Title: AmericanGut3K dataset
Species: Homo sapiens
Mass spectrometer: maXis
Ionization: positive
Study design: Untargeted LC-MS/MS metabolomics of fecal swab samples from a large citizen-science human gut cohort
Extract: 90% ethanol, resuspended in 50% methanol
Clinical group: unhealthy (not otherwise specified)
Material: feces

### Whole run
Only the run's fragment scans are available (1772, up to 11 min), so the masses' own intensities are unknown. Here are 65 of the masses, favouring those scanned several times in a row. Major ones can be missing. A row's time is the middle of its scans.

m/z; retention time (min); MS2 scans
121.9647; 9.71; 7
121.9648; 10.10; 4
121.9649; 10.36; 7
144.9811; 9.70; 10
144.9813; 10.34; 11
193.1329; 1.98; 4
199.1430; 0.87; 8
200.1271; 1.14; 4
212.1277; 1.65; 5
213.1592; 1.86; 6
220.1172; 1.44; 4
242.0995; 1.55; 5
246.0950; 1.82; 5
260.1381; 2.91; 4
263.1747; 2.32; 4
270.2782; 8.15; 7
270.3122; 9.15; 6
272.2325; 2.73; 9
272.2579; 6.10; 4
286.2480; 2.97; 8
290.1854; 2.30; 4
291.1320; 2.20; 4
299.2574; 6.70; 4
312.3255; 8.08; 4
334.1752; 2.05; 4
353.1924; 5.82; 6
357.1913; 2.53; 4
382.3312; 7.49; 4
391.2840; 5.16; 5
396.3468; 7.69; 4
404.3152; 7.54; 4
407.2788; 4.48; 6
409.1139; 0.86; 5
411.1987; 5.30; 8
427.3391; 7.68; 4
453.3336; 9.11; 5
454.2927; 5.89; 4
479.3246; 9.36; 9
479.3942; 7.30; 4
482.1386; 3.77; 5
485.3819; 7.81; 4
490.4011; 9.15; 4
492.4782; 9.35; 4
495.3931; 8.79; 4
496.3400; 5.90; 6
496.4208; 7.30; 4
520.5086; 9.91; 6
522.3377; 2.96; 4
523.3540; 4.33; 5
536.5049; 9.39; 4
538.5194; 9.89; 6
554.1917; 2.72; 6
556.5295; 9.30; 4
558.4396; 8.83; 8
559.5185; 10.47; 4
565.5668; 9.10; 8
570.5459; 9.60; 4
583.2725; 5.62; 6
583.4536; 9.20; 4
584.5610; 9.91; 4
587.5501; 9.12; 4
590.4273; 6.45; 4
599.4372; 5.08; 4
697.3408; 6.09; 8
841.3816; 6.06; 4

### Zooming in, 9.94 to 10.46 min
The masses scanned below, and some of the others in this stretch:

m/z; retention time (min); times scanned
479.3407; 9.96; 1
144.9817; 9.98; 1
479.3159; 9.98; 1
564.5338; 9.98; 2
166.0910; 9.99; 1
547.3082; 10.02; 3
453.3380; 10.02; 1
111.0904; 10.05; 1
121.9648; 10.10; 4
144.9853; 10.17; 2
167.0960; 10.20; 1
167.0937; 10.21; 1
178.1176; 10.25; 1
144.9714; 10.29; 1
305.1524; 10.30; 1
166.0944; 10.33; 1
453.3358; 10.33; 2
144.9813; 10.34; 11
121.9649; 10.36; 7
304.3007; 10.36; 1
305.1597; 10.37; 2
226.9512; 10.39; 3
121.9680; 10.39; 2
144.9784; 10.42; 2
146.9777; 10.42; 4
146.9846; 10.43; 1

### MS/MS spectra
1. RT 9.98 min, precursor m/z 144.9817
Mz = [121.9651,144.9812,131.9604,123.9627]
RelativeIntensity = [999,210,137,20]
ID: Reads as inorganic or metal-containing ion. (p = 0.80)

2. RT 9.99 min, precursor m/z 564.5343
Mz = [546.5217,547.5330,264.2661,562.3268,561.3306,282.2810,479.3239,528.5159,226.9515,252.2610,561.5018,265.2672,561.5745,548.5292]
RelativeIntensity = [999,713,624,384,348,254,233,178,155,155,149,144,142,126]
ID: The ion is C36H70NO3+. A better scan would help confirm this.

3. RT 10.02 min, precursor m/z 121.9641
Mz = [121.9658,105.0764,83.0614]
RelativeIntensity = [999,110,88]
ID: Reads as inorganic or metal-containing ion. A better scan would help confirm this. (p = 0.78)

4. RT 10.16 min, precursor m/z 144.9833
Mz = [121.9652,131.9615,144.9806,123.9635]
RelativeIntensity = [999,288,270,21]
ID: Reads as inorganic or metal-containing ion. (p = 0.80)

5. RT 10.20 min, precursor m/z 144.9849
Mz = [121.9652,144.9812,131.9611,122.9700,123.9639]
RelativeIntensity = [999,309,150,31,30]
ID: Reads as inorganic or metal-containing ion. A better scan would help confirm this. (p = 0.50)

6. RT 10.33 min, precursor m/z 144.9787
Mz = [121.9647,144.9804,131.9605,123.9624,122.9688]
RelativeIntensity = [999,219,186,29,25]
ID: Reads as inorganic or metal-containing ion. A better scan would help confirm this. (p = 0.78)

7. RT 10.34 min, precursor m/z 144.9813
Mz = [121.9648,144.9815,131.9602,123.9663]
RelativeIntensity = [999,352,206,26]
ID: Reads as inorganic or metal-containing ion. (p = 0.80)

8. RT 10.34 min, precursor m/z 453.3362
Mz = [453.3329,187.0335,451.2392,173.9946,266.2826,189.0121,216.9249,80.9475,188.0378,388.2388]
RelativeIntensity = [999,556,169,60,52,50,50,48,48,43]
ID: Best ion formula, uncertain: C30H45O3+. A better scan would help confirm this.

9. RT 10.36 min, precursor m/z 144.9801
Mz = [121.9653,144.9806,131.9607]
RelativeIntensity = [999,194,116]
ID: Reads as inorganic or metal-containing ion. A better scan would help confirm this. (p = 0.74)

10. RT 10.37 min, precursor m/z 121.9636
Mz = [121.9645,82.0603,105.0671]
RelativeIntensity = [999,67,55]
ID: Reads as inorganic or metal-containing ion. A better scan would help confirm this. (p = 0.65)

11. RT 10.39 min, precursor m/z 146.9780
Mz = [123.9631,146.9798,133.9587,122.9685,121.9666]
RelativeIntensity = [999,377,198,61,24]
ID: Reads as inorganic or metal-containing ion. (p = 0.80)

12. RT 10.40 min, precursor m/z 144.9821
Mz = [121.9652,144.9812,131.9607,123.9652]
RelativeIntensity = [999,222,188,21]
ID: Reads as inorganic or metal-containing ion. (p = 0.80)

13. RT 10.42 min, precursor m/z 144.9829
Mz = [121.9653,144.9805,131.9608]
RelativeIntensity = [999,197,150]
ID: The ion is C5H2N2NaS+. A better scan would help confirm this. Much of the strong signal is not assigned to this ion.

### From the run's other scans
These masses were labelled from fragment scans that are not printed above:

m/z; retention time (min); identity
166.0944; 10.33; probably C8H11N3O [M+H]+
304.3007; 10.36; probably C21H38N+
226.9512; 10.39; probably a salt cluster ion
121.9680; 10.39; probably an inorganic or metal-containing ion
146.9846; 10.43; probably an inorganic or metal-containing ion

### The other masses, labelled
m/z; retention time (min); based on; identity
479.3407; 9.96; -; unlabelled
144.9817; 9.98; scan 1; probably an inorganic or metal-containing ion
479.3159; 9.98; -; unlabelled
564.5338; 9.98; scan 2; probably C36H70NO3+
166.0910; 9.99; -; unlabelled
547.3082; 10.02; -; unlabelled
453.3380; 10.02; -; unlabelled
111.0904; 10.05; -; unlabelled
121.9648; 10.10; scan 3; probably an inorganic or metal-containing ion
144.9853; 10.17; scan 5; probably an inorganic or metal-containing ion
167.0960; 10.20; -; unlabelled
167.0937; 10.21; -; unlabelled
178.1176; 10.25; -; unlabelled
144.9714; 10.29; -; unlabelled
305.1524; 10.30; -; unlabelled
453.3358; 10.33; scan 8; tentatively C30H45O3+
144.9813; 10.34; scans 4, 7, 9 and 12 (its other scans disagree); probably an inorganic or metal-containing ion
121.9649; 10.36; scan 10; probably an inorganic or metal-containing ion
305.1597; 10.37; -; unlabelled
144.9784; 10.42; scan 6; probably an inorganic or metal-containing ion
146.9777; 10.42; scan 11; probably an inorganic or metal-containing ion